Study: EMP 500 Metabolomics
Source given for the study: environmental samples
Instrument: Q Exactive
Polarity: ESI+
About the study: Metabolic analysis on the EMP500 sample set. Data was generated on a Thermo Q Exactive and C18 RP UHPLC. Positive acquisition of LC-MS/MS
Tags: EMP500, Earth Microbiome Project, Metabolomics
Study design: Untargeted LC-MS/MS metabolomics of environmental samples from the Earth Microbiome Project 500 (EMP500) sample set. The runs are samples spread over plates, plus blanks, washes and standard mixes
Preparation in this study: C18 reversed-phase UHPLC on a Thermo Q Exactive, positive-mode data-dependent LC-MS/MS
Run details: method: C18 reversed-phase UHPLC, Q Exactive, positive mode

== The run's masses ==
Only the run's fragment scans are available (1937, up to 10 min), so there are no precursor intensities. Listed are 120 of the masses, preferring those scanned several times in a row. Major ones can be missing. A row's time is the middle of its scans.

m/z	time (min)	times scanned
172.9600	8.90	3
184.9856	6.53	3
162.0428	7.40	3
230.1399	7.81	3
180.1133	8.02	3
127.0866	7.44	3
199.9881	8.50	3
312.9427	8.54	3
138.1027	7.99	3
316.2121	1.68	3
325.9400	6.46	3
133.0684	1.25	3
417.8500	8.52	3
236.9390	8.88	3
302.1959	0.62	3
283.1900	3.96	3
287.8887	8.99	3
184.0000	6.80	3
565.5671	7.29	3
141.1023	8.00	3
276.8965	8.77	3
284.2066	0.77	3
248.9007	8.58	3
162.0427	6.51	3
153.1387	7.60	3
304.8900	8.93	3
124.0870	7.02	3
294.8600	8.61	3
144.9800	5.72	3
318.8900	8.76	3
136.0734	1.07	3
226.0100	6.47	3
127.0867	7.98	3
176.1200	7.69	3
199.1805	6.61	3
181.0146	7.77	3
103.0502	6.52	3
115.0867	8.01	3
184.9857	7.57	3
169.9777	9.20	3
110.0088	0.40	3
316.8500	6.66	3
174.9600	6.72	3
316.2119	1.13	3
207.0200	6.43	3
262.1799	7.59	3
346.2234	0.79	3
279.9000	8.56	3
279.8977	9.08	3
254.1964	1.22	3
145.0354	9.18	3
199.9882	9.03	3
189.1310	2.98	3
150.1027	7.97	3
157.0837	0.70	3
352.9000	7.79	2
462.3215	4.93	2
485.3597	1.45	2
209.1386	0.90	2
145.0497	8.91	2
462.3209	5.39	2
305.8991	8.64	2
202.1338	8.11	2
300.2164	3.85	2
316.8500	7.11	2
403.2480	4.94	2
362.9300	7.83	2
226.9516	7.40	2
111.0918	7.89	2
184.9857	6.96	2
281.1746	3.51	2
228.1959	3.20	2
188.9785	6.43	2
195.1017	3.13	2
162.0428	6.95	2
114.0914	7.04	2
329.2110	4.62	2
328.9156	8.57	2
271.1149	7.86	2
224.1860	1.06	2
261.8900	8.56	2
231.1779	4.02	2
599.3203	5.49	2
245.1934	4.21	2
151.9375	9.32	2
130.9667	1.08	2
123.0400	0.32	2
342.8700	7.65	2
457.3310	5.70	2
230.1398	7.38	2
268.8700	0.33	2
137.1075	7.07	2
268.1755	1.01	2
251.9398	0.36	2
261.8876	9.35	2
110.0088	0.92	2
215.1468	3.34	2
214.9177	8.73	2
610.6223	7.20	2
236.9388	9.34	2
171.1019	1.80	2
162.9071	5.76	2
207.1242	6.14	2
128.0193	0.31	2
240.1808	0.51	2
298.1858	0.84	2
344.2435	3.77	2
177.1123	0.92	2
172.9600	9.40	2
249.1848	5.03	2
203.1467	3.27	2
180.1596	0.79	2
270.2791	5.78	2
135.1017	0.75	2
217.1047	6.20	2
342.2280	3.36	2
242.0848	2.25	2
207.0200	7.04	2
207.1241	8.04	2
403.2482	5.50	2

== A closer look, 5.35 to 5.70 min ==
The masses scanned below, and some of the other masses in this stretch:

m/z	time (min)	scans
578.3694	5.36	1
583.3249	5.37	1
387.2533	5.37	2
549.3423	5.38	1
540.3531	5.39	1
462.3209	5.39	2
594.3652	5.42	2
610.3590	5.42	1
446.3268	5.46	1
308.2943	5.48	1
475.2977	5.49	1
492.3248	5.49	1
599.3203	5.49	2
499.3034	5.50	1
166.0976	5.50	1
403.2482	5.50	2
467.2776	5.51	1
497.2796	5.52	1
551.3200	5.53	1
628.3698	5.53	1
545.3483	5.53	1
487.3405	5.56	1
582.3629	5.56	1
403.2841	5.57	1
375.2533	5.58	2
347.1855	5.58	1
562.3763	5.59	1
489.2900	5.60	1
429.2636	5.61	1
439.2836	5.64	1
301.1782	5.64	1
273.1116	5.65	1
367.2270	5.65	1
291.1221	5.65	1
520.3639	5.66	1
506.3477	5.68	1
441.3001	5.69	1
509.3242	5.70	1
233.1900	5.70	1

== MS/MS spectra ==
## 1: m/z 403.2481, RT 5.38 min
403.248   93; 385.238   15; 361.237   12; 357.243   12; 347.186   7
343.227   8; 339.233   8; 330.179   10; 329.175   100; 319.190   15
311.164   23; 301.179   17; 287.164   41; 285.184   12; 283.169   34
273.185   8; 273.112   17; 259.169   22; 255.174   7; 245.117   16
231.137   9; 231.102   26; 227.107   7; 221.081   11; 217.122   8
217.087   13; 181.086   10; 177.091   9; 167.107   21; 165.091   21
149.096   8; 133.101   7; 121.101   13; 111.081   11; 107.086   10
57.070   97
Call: Ion formula C24H35O5+; adduct and structure open.
Fragment ions: 403.248 = C24H35O5+ precursor; 385.238 = C24H33O4+ (H2O lost); 361.237 = C22H33O4+ (C2H2O lost); 357.243 = C23H33O3+ (CH2O2 lost); 347.186 = C20H27O5+ (C4H8 lost); 343.227 = C22H31O3+ (C2H4O2 lost); 339.233 = C23H31O2+ (CH2O2 + H2O lost); 329.175 = C20H25O4+ (C4H10O lost); 319.190 = C19H27O4+ (C5H8O lost); 301.179 = C19H25O3+; 287.164 = C18H23O3+; 285.184 = C19H25O2+; 283.169 = C19H23O2+; 273.185 = C18H25O2+; 273.112 = C16H17O4+; 259.169 = C17H23O2+; 255.174 = C18H23O+; 245.117 = C15H17O3+; 231.137 = C15H19O2+; 231.102 = C14H15O3+; 227.107 = C15H15O2+; 221.081 = C12H13O4+; 217.122 = C14H17O2+; 217.087 = C13H13O3+; 181.086 = C10H13O3+; 177.091 = C11H13O2+; 167.107 = C10H15O2+; 165.091 = C10H13O2+; 149.096 = C10H13O+; 133.101 = C10H13+; 121.101 = C9H13+; 111.081 = C7H11O+; 107.086 = C8H11+; 57.070 = C4H9+

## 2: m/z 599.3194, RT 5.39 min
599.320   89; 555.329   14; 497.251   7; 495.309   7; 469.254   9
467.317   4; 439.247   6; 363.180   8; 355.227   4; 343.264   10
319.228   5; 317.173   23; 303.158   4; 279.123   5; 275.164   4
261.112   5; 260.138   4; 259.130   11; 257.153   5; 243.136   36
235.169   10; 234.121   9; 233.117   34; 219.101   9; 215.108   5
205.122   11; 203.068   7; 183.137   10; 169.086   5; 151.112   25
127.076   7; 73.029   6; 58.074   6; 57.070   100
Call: C32H48NaO9+; most likely C32H48O9 as [M+Na]+. No structure assigned. This scan alone may not settle the call.
Fragment ions: 599.320 = C32H48NaO9+ precursor; 555.329 = C31H48NaO7+ (CO2 lost); 497.251 = C27H38NaO7+; 467.317 = C30H43O4+; 355.227 = C23H31O3+; 343.264 = C23H35O2+; 319.228 = C20H31O3+; 303.158 = C16H24NaO4+; 279.123 = C15H19O5+; 275.164 = C17H23O3+; 261.112 = C15H17O4+; 259.130 = C14H20NaO3+; 243.136 = C14H20NaO2+; 235.169 = C15H23O2+; 233.117 = C14H17O3+; 219.101 = C13H15O3+; 215.108 = C14H15O2+; 205.122 = C13H17O2+; 203.068 = C10H12NaO3+; 183.137 = C11H19O2+; 169.086 = C9H13O3+; 151.112 = C10H15O+; 127.076 = C7H11O2+; 73.029 = C3H5O2+; 57.070 = C4H9+

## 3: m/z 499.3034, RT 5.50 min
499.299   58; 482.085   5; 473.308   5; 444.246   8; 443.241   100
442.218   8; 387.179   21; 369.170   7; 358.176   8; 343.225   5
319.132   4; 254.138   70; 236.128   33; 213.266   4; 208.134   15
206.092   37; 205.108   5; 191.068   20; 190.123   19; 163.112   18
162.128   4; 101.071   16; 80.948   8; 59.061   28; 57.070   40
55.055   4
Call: Precursor loses C4H8 to 443.241. Low-mass fragments fit 101.071 C4H9N2O+, 59.061 C2H7N2+, 57.070 C4H9+. Formula: undetermined. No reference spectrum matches.

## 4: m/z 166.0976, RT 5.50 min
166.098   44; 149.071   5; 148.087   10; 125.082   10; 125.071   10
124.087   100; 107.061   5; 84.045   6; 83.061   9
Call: C8H12N3O+; most likely C8H11N3O as [M+H]+. No structure assigned.
Fragment ions: 166.098 = C8H12N3O+ precursor; 149.071 = C8H9N2O+ (NH3 lost); 148.087 = C8H10N3+ (H2O lost); 125.071 = C6H9N2O+ (C2H3N lost); 124.087 = C6H10N3+ (C2H2O lost); 107.061 = C6H7N2+ (C2H5NO lost); 84.045 = C4H6NO+ (C4H6N2 lost); 83.061 = C4H7N2+ (C4H5NO lost)
Ranked candidates for C8H11N3O [M+H]+: N-(2,5-dimethylpyrimidin-4-yl)acetamide, CC(=O)Nc1nc(C)ncc1C (in silico) 0.09; CC(=O)Nc1cnc(C)nc1C (in silico) 0.04; CC(=O)Nc1nc(C)cnc1C (in silico) 0.04; something else 0.83

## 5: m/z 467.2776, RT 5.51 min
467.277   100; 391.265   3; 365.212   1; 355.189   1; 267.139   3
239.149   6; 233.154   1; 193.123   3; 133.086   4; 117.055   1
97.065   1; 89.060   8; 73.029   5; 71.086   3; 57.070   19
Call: C27H40NaO5+; most likely C27H40O5 as [M+Na]+. No structure assigned. This ion alone may not settle the call.
Fragment ions: 467.277 = C27H40NaO5+ precursor; 391.265 = C27H35O2+; 365.212 = C24H29O3+; 267.139 = C18H19O2+; 233.154 = C15H21O2+; 193.123 = C12H17O2+; 117.055 = C5H9O3+; 97.065 = C6H9O+; 73.029 = C3H5O2+; 71.086 = C5H11+; 57.070 = C4H9+

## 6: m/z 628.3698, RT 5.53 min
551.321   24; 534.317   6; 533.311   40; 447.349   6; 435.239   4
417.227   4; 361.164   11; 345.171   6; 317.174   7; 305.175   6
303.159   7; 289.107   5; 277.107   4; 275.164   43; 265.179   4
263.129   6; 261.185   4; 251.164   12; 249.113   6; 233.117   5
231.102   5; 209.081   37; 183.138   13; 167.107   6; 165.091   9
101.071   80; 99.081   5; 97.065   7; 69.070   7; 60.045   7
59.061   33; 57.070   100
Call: C32H54NO11+; most likely C32H50O11 as [M+NH4]+. No structure assigned.
Fragment ions: 551.321 = C30H47O9+ (C2H7NO2 lost); 533.311 = C30H45O8+; 447.349 = C28H47O4+; 435.239 = C24H35O7+; 345.171 = C20H25O5+; 317.174 = C19H25O4+; 305.175 = C18H25O4+; 303.159 = C18H23O4+; 289.107 = C16H17O5+; 277.107 = C15H17O5+; 275.164 = C17H23O3+; 265.179 = C16H25O3+; 263.129 = C15H19O4+; 261.185 = C17H25O2+; 251.164 = C15H23O3+; 249.113 = C14H17O4+; 233.117 = C14H17O3+; 231.102 = C14H15O3+; 209.081 = C11H13O4+; 183.138 = C11H19O2+; 167.107 = C10H15O2+; 165.091 = C10H13O2+; 99.081 = C6H11O+; 97.065 = C6H9O+; 69.070 = C5H9+; 57.070 = C4H9+

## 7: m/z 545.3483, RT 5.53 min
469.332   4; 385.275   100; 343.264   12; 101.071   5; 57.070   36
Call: Low-mass fragments fit 101.071 C4H9N2O+, 57.070 C4H9+. Formula: undetermined. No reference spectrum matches.

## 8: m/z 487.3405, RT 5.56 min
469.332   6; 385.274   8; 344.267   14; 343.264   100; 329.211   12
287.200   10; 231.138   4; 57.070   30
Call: Ion formula probably C30H47O5+. This ion alone may not settle the call.
Fragment ions: 469.332 = C30H45O4+ (H2O lost); 385.274 = C25H37O3+; 343.264 = C23H35O2+; 329.211 = C21H29O3+; 287.200 = C19H27O2+; 231.138 = C15H19O2+; 57.070 = C4H9+

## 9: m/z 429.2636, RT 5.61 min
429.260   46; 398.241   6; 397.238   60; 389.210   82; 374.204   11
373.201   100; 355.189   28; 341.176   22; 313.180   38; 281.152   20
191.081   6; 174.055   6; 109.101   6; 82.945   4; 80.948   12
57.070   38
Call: C26H37O5+; most likely C26H36O5 as [M+H]+. No structure assigned.
Fragment ions: 429.260 = C26H37O5+ precursor; 397.238 = C25H33O4+ (CH4O lost); 373.201 = C22H29O5+ (C4H8 lost); 355.189 = C22H27O4+ (C4H10O lost); 341.176 = C21H25O4+ (C5H12O lost); 313.180 = C20H25O3+; 109.101 = C8H13+; 57.070 = C4H9+

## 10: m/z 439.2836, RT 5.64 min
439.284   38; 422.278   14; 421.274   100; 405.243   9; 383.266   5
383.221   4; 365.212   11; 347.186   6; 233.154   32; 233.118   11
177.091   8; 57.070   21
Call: Ion formula C28H39O4+; adduct and structure open.
Fragment ions: 439.284 = C28H39O4+ precursor; 421.274 = C28H37O3+ (H2O lost); 405.243 = C27H33O3+; 383.221 = C24H31O4+ (C4H8 lost); 365.212 = C24H29O3+ (C4H10O lost); 233.154 = C15H21O2+; 233.118 = C14H17O3+; 177.091 = C11H13O2+; 57.070 = C4H9+

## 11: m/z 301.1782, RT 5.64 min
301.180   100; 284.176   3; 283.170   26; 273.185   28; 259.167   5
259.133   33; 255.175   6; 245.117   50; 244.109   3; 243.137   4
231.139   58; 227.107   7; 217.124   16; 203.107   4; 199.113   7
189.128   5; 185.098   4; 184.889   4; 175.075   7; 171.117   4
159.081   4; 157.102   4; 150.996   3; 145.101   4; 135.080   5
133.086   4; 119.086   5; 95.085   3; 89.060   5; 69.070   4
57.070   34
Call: Low-mass fragments fit 145.101 C11H13+, 133.086 C6H13O3+, 119.086 C9H11+, 95.085 C7H11+, 89.060 C4H9O2+, 69.070 C5H9+, 57.070 C4H9+. Formula: undetermined. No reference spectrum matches. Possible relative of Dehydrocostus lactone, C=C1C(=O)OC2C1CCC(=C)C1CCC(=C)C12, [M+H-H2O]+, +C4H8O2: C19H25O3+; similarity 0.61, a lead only.

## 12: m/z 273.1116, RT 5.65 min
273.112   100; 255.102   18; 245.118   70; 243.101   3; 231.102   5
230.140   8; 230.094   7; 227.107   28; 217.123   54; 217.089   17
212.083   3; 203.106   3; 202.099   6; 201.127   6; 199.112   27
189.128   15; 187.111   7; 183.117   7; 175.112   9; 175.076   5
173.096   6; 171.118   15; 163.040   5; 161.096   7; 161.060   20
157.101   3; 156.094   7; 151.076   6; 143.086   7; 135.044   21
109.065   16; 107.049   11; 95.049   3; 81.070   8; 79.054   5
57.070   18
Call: Ion formula C16H17O4+; adduct and structure open.
Fragment ions: 273.112 = C16H17O4+ precursor; 255.102 = C16H15O3+ (H2O lost); 245.118 = C15H17O3+ (CO lost); 243.101 = C15H15O3+ (CH2O lost); 231.102 = C14H15O3+ (C2H2O lost); 230.094 = C14H14O3+•; 227.107 = C15H15O2+ (CH2O2 lost); 217.123 = C14H17O2+ (C2O2 lost); 203.106 = C13H15O2+ (C3H2O2 lost); 201.127 = C14H17O+ (C2O3 lost); 199.112 = C14H15O+ (C2H2O3 lost); 189.128 = C13H17O+ (C3O3 lost); 187.111 = C13H15O+ (C3H2O3 lost); 183.117 = C14H15+ (C2H2O4 lost); 175.112 = C12H15O+ (C4H2O3 lost); 175.076 = C11H11O2+ (C5H6O2 lost); 173.096 = C12H13O+; 171.118 = C13H15+; 163.040 = C9H7O3+; 161.096 = C11H13O+; 161.060 = C10H9O2+; 157.101 = C12H13+; 156.094 = C12H12+•; 151.076 = C9H11O2+; 143.086 = C11H11+; 135.044 = C8H7O2+; 109.065 = C7H9O+; 107.049 = C7H7O+; 95.049 = C6H7O+; 81.070 = C6H9+; 79.054 = C6H7+; 57.070 = C4H9+

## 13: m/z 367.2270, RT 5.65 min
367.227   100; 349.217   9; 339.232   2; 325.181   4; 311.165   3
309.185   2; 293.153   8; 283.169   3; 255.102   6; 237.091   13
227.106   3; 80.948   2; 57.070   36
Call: Ion formula C24H31O3+; adduct and structure open.
Fragment ions: 367.227 = C24H31O3+ precursor; 349.217 = C24H29O2+ (H2O lost); 339.232 = C23H31O2+ (CO lost); 325.181 = C21H25O3+ (C3H6 lost); 311.165 = C20H23O3+ (C4H8 lost); 309.185 = C21H25O2+ (C3H6O lost); 293.153 = C20H21O2+ (C4H10O lost); 283.169 = C19H23O2+ (C5H8O lost); 255.102 = C16H15O3+; 237.091 = C16H13O2+; 227.106 = C15H15O2+; 57.070 = C4H9+

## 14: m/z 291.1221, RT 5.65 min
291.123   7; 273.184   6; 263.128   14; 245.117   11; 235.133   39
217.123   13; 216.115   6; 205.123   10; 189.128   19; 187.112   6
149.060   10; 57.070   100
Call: Ion formula probably C16H19O5+.
Fragment ions: 291.123 = C16H19O5+ precursor; 263.128 = C15H19O4+ (CO lost); 245.117 = C15H17O3+ (CH2O2 lost); 235.133 = C14H19O3+ (C2O2 lost); 217.123 = C14H17O2+ (C2H2O3 lost); 205.123 = C13H17O2+ (C3H2O3 lost); 189.128 = C13H17O+; 187.112 = C13H15O+; 149.060 = C9H9O2+; 57.070 = C4H9+

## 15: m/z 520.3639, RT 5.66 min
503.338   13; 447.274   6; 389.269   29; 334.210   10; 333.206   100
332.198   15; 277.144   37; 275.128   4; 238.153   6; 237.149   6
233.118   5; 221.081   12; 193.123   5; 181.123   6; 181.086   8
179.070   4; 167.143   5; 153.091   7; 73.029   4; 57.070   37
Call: Ion formula probably C30H50NO6+.
Fragment ions: 503.338 = C30H47O6+ (NH3 lost); 447.274 = C26H39O6+ (C4H11N lost); 389.269 = C24H37O4+; 333.206 = C20H29O4+; 332.198 = C20H28O4+•; 277.144 = C16H21O4+; 275.128 = C16H19O4+; 237.149 = C14H21O3+; 233.118 = C14H17O3+; 221.081 = C12H13O4+; 193.123 = C12H17O2+; 181.123 = C11H17O2+; 181.086 = C10H13O3+; 179.070 = C10H11O3+; 167.143 = C11H19O+; 153.091 = C9H13O2+; 73.029 = C3H5O2+; 57.070 = C4H9+

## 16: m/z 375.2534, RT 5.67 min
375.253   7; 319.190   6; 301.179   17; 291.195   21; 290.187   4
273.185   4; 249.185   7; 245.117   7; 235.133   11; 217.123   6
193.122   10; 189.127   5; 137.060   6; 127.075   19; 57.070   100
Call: Ion formula C23H35O4+; adduct and structure open.
Fragment ions: 375.253 = C23H35O4+ precursor; 319.190 = C19H27O4+ (C4H8 lost); 301.179 = C19H25O3+ (C4H10O lost); 291.195 = C18H27O3+ (C5H8O lost); 273.185 = C18H25O2+; 249.185 = C16H25O2+; 245.117 = C15H17O3+; 235.133 = C14H19O3+; 217.123 = C14H17O2+; 193.122 = C12H17O2+; 189.127 = C13H17O+; 137.060 = C8H9O2+; 127.075 = C7H11O2+; 57.070 = C4H9+

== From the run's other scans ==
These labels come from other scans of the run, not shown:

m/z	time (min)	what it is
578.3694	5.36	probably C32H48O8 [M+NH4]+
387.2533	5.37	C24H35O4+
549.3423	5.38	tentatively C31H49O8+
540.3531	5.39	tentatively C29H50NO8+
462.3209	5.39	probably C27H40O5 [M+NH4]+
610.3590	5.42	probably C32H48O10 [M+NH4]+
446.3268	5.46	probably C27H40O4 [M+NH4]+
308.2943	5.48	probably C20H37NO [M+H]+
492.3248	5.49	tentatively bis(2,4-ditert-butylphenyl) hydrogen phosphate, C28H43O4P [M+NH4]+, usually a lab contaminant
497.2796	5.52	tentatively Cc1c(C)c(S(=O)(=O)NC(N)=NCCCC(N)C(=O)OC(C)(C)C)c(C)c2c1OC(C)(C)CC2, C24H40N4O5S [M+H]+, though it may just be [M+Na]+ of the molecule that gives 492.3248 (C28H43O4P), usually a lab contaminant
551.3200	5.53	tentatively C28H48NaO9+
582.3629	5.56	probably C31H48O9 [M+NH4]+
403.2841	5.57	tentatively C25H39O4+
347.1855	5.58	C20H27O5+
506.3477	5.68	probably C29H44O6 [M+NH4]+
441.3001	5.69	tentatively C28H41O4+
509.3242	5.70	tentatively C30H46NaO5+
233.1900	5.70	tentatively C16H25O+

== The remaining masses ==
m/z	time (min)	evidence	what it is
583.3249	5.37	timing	probably [M+Na]+ of the molecule that gives 578.3694 (C32H48O8)
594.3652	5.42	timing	probably [M+NH4]+ of the molecule that gives 599.3203 (C32H48O9)
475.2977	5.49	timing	probably [M+H]+ of the molecule that gives 492.3248 (C28H43O4P), usually a lab contaminant
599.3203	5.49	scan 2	probably C32H48O9 [M+Na]+
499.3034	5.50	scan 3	unknown
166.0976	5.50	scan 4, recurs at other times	probably C8H11N3O [M+H]+ (perhaps background, or a peak's tail)
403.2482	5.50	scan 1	C24H35O5+
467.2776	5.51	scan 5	probably C27H40O5 [M+Na]+
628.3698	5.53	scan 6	probably C32H50O11 [M+NH4]+
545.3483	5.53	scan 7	unknown
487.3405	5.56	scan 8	tentatively C30H47O5+
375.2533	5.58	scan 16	C23H35O4+
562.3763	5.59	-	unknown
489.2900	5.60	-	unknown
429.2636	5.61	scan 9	probably C26H36O5 [M+H]+
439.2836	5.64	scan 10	C28H39O4+
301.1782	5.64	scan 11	unknown
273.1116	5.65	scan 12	C16H17O4+
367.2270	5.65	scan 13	C24H31O3+
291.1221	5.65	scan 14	tentatively C16H19O5+
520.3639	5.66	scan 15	tentatively C30H50NO6+

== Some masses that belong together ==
- At 5.36 min, 2 masses probably come from one molecule, C32H48O8: 578.3694 [M+NH4]+ and 583.3249 [M+Na]+.
- At 5.49 min, 2 masses probably come from one molecule, tentatively bis(2,4-ditert-butylphenyl) hydrogen phosphate (C28H43O4P), usually a lab contaminant: 492.3248 [M+NH4]+ and 475.2977 [M+H]+.
- At 5.49 min, 2 masses probably come from one molecule, C32H48O9: 599.3203 [M+Na]+ and 594.3652 [M+NH4]+.